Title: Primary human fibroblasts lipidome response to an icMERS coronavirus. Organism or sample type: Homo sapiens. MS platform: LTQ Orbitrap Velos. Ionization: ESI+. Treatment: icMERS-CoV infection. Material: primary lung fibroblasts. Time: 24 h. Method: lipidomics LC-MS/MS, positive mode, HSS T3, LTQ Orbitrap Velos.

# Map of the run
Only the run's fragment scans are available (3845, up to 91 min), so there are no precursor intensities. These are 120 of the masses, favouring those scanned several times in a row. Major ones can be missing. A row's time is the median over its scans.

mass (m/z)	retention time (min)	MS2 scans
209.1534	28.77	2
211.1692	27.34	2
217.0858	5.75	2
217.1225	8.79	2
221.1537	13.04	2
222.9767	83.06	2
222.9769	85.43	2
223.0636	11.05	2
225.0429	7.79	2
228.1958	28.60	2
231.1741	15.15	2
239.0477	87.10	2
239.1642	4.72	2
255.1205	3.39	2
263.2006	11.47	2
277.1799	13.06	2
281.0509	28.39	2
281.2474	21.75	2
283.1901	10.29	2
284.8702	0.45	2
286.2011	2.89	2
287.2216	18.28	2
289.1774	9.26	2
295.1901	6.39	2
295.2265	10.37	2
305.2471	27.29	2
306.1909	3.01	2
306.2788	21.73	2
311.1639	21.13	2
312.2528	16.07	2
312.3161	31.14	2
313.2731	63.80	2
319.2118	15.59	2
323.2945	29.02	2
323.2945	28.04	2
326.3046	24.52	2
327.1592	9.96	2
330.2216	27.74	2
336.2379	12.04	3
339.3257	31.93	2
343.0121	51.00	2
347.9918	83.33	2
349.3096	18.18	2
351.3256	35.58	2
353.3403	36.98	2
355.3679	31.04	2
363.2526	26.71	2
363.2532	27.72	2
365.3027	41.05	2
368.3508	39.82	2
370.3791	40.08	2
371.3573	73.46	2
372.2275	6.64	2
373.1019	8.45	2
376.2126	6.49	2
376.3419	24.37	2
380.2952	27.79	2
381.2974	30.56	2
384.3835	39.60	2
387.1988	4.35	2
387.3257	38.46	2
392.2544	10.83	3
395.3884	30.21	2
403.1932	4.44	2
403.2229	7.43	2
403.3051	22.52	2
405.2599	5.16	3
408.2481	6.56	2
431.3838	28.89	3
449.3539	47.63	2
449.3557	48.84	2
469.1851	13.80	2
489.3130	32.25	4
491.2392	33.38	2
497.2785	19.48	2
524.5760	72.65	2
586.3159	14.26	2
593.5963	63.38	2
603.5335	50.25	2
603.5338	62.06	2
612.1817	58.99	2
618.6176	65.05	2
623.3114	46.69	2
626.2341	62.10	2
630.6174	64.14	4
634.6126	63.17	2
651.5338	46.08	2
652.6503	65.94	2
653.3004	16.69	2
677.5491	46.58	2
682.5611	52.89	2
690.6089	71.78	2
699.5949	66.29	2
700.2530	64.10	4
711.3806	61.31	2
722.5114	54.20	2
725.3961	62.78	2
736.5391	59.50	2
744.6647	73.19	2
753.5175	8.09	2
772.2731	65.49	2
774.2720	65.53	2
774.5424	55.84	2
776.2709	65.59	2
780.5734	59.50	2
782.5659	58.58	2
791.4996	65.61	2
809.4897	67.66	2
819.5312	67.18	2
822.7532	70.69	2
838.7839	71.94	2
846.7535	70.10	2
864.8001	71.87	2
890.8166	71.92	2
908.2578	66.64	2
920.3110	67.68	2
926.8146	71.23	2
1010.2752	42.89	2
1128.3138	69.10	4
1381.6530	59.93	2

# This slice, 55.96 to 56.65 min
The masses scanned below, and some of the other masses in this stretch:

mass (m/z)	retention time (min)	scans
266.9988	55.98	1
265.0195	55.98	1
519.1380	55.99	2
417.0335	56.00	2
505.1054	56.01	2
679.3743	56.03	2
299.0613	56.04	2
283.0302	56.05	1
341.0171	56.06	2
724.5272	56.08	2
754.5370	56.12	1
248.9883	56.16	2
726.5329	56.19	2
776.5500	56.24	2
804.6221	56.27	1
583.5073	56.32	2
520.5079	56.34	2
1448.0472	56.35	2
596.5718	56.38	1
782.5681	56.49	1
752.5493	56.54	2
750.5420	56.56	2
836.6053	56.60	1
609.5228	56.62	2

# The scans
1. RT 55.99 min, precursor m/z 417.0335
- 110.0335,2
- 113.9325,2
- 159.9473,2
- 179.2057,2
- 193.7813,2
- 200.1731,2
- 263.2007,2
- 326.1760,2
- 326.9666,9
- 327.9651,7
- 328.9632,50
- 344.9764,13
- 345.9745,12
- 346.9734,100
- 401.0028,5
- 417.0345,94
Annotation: Likely inorganic or metal-containing ion.

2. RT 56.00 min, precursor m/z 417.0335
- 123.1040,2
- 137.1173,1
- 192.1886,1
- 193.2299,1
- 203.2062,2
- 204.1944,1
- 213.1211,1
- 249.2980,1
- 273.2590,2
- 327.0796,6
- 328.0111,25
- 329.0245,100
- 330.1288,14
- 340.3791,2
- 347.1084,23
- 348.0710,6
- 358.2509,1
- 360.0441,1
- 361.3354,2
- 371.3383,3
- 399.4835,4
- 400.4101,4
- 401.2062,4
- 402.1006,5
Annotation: Likely inorganic or metal-containing ion. This scan alone may not settle the call.

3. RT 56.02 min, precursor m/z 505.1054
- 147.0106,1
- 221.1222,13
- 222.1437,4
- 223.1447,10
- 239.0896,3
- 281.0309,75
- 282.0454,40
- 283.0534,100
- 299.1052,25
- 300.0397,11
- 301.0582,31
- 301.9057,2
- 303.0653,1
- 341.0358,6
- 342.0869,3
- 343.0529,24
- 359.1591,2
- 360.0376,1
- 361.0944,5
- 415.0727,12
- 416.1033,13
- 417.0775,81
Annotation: Likely siloxane background ion. This scan alone may not settle the call.

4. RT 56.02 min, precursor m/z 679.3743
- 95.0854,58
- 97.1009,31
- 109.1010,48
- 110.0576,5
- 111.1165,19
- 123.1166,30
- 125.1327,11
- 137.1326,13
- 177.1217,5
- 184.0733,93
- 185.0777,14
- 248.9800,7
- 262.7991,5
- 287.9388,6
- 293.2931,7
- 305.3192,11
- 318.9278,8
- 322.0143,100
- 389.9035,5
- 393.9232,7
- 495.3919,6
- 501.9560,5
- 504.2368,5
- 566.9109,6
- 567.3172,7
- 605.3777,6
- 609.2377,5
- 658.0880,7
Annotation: Small ions: 137.1326 C10H17+, 125.1327 C9H17+, 123.1166 C9H15+, 111.1165 C8H15+, 109.1010 C8H13+, 97.1009 C7H13+, 95.0854 C7H11+.

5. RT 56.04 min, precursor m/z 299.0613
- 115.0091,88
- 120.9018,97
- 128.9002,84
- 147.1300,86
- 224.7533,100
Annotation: Tentative composition C12H16N2O3PS+.

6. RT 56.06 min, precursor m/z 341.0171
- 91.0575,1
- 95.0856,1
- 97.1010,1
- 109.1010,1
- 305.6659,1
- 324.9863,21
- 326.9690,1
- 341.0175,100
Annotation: Candidate ion formulas, none certain: C14H14ClN2O2S2+, score 0.28; C18H14BrO2+, score 0.23; C10H13O11S+, score 0.19.

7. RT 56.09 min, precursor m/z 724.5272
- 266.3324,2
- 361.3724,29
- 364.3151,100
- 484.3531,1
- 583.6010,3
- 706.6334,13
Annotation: Composition C41H75NO7P+; not identified further. This scan alone may not settle the call.

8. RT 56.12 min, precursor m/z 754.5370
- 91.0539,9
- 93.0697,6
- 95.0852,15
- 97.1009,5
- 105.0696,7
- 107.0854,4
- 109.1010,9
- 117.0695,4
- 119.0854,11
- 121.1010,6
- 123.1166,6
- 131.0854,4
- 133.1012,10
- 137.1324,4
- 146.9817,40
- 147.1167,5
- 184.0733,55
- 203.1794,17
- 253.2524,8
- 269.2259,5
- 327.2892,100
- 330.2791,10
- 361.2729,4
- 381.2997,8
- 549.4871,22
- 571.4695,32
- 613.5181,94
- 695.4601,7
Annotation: Composition C42H77NO8P+; not identified further. Class: Glycerophospholipids.
Annotated peaks:
- m/z 91.0539 C7H7+
- m/z 93.0697 C7H9+
- m/z 95.0852 C7H11+
- m/z 97.1009 C7H13+
- m/z 105.0696 C8H9+
- m/z 107.0854 C8H11+
- m/z 109.1010 C8H13+
- m/z 117.0695 C9H9+
- m/z 119.0854 C9H11+
- m/z 121.1010 C9H13+
- m/z 123.1166 C9H15+
- m/z 131.0854 C10H11+
- m/z 133.1012 C10H13+
- m/z 147.1167 C11H15+
- m/z 184.0733 C5H15NO4P+
- m/z 203.1794 C15H23+
- m/z 253.2524 C17H33O+
- m/z 269.2259 C20H29+
- m/z 327.2892 C20H39O3+
- m/z 330.2791 C22H36NO+
- m/z 381.2997 C23H41O4+
- m/z 549.4871 C35H65O4+
- m/z 571.4695 C37H63O4+
- m/z 613.5181 C40H69O4+

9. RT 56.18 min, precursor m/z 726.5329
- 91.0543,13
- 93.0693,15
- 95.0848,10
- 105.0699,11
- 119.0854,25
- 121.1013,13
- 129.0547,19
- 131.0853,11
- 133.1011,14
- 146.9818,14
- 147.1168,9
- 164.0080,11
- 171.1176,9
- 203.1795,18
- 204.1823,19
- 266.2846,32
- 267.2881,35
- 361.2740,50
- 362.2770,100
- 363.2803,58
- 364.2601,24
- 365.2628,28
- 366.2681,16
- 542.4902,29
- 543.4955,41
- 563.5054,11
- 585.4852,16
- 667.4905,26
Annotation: Tentative composition C41H75NO7P+. The selected precursor is its M+2 isotope peak.

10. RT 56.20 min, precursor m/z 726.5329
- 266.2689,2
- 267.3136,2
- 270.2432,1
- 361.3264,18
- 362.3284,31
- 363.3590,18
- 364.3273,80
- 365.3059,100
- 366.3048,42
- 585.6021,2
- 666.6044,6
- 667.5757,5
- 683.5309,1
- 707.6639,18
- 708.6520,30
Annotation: Tentative composition C41H75NO7P+. The selected precursor is its M+2 isotope peak.

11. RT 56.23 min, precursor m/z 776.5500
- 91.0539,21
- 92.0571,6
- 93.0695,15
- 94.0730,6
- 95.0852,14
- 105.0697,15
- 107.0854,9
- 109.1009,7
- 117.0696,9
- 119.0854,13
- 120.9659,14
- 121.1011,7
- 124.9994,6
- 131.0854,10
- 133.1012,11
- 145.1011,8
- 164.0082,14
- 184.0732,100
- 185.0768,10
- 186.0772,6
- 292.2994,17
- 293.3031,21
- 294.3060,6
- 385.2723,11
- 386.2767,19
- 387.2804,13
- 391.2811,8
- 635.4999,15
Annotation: Small ions: 145.1011 C11H13+, 133.1012 C10H13+, 131.0854 C10H11+, 121.1011 C9H13+, 119.0854 C9H11+, 117.0696 C9H9+, 109.1009 C8H13+, 107.0854 C8H11+, 105.0697 C8H9+, 95.0852 C7H11+, 93.0695 C7H9+, 91.0539 C7H7+. Possible markers: 91.0539 (benzyl or tropylium).

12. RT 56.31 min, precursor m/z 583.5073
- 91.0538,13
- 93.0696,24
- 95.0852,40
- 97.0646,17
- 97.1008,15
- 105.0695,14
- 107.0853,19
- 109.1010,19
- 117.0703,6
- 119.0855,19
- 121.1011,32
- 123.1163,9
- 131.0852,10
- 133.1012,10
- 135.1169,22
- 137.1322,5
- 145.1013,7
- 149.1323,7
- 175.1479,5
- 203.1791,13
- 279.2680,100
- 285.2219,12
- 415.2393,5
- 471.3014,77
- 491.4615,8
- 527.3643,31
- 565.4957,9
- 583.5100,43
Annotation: Tentative composition C39H67O3+.
Annotated peaks:
- m/z 91.0538 C7H7+
- m/z 93.0696 C7H9+
- m/z 95.0852 C7H11+
- m/z 97.0646 C6H9O+
- m/z 97.1008 C7H13+
- m/z 105.0695 C8H9+
- m/z 107.0853 C8H11+
- m/z 109.1010 C8H13+
- m/z 117.0703 C9H9+
- m/z 119.0855 C9H11+
- m/z 121.1011 C9H13+
- m/z 123.1163 C9H15+
- m/z 131.0852 C10H11+
- m/z 133.1012 C10H13+
- m/z 135.1169 C10H15+
- m/z 137.1322 C10H17+
- m/z 145.1013 C11H13+
- m/z 149.1323 C11H17+
- m/z 175.1479 C13H19+
- m/z 203.1791 C15H23+
- m/z 279.2680 C19H35O+
- m/z 285.2219 C20H29O+
- m/z 491.4615 C36H59+ (C3H8O3 lost)
- m/z 565.4957 C39H65O2+ (H2O lost)
- m/z 583.5100 C39H67O3+ precursor

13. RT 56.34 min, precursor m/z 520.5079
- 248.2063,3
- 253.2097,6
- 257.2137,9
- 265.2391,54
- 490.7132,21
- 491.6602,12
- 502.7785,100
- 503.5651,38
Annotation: Composition C34H66NO2+; not identified further. This scan alone may not settle the call. Much of the strong signal is not assigned to this ion.

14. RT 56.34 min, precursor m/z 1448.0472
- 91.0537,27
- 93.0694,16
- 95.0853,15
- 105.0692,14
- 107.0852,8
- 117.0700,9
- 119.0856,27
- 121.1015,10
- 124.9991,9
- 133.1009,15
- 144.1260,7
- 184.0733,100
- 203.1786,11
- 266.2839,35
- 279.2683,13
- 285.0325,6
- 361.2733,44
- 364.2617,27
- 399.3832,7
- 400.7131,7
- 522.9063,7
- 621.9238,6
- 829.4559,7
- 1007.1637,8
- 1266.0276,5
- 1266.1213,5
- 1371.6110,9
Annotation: A weak lead: PE O-36:5, C41H74NO7P, [2M+H]+. Another ion of the same compound would help confirm this.
Annotated peaks:
- m/z 91.0537 C7H7+
- m/z 93.0694 C7H9+
- m/z 95.0853 C7H11+
- m/z 105.0692 C8H9+
- m/z 107.0852 C8H11+
- m/z 117.0700 C9H9+
- m/z 119.0856 C9H11+
- m/z 121.1015 C9H13+
- m/z 124.9991 C2H6O4P+
- m/z 133.1009 C10H13+
- m/z 184.0733 C5H15NO4P+
- m/z 203.1786 C15H23+
- m/z 266.2839 C18H36N+
- m/z 279.2683 C19H35O+
- m/z 361.2733 C23H37O3+
- m/z 399.3832 C25H51O3+
- m/z 1266.1213 C81H149O9+

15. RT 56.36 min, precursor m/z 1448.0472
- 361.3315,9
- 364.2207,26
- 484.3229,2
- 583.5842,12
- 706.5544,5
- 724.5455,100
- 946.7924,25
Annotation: Tentative composition C82H149N2O14P2+. Another ion of the same compound would help confirm this. Much of the strong signal is not assigned to this ion.

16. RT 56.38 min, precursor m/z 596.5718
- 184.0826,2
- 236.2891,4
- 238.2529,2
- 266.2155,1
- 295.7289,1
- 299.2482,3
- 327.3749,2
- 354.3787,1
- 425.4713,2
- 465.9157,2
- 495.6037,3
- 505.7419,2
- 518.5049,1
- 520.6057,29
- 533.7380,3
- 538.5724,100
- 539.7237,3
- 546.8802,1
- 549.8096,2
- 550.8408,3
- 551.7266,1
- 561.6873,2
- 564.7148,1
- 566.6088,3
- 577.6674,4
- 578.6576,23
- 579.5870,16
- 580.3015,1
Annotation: Likely inorganic or metal-containing ion.

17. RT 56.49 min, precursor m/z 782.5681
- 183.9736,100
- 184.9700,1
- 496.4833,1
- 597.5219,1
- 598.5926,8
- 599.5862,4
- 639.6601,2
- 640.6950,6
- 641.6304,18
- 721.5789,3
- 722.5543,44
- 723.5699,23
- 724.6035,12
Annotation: Tentative composition C44H81NO8P+. Much of the strong signal is not assigned to this ion.

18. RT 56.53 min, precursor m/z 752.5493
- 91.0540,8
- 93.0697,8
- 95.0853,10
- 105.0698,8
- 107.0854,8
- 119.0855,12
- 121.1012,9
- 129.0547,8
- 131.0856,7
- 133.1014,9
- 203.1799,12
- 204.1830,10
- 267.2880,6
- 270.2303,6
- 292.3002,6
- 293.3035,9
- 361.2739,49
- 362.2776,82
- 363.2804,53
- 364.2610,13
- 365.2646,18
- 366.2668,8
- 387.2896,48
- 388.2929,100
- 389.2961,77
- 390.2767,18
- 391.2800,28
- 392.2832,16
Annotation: Composition C43H77NO7P+; not identified further. Class: Glycerophospholipids. The selected precursor is its M+2 isotope peak.

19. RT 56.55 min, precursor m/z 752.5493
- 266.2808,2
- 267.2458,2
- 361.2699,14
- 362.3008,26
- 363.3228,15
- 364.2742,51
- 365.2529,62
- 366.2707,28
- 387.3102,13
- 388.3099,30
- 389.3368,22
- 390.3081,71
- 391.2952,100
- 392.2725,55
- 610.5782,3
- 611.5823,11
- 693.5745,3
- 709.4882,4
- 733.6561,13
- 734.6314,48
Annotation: Composition C43H77NO7P+; not identified further. The selected precursor is its M+2 isotope peak.

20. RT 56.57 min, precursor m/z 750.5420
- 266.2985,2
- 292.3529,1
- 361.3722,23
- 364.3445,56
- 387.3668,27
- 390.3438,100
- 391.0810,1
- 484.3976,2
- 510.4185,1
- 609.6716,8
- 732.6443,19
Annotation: Composition C43H77NO7P+; not identified further. This scan alone may not settle the call.

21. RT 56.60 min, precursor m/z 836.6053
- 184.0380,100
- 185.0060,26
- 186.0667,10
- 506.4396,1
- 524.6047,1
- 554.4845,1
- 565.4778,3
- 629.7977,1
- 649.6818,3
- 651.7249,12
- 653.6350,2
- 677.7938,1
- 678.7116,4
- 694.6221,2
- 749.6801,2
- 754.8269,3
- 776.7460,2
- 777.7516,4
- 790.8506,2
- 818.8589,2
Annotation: Tentative composition C48H85NO8P+. The selected precursor is its M+2 isotope peak.

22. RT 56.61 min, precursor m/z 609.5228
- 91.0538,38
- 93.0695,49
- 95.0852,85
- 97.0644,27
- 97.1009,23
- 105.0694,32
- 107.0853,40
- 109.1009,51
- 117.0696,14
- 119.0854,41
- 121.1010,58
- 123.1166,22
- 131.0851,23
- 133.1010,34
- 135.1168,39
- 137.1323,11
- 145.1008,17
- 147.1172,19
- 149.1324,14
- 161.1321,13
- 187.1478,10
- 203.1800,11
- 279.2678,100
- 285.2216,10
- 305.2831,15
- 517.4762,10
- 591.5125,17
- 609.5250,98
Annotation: Tentative composition C41H69O3+. Another ion of the same compound would help confirm this.
Annotated peaks:
- m/z 91.0538 C7H7+
- m/z 93.0695 C7H9+
- m/z 95.0852 C7H11+
- m/z 97.0644 C6H9O+
- m/z 97.1009 C7H13+
- m/z 105.0694 C8H9+
- m/z 107.0853 C8H11+
- m/z 109.1009 C8H13+
- m/z 117.0696 C9H9+
- m/z 119.0854 C9H11+
- m/z 121.1010 C9H13+
- m/z 123.1166 C9H15+
- m/z 131.0851 C10H11+
- m/z 133.1010 C10H13+
- m/z 135.1168 C10H15+
- m/z 137.1323 C10H17+
- m/z 145.1008 C11H13+
- m/z 147.1172 C11H15+
- m/z 149.1324 C11H17+
- m/z 161.1321 C12H17+
- m/z 187.1478 C14H19+
- m/z 203.1800 C15H23+
- m/z 279.2678 C19H35O+
- m/z 285.2216 C20H29O+
- m/z 305.2831 C21H37O+
- m/z 517.4762 C38H61+ (C3H8O3 lost)
- m/z 591.5125 C41H67O2+ (H2O lost)
- m/z 609.5250 C41H69O3+ precursor

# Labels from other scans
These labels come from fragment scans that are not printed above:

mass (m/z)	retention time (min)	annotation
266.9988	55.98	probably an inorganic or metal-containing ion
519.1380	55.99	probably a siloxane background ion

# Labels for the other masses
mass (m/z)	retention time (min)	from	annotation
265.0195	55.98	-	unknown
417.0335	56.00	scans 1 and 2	probably an inorganic or metal-containing ion
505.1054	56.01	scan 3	probably a siloxane background ion
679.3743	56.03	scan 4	unknown
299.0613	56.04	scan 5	tentatively C12H16N2O3PS+
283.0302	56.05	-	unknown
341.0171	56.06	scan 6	unknown
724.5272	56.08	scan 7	probably C41H75NO7P+
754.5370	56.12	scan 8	C42H77NO8P+
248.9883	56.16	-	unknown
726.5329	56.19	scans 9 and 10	perhaps an isotope peak of C41H75NO7P+
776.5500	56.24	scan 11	unknown
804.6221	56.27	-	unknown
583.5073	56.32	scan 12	tentatively C39H67O3+
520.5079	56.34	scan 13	probably C34H66NO2+ (the spectrum may be mixed)
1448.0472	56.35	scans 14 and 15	tentatively PE O-36:5, C41H74NO7P [2M+H]+
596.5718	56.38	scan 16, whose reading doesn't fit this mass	unknown
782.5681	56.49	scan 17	tentatively C44H81NO8P+ (the spectrum may be mixed)
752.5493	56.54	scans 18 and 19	perhaps an isotope peak of C43H77NO7P+
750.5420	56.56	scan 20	probably C43H77NO7P+
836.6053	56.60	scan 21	perhaps an isotope peak of C48H85NO8P+
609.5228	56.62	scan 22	tentatively C41H69O3+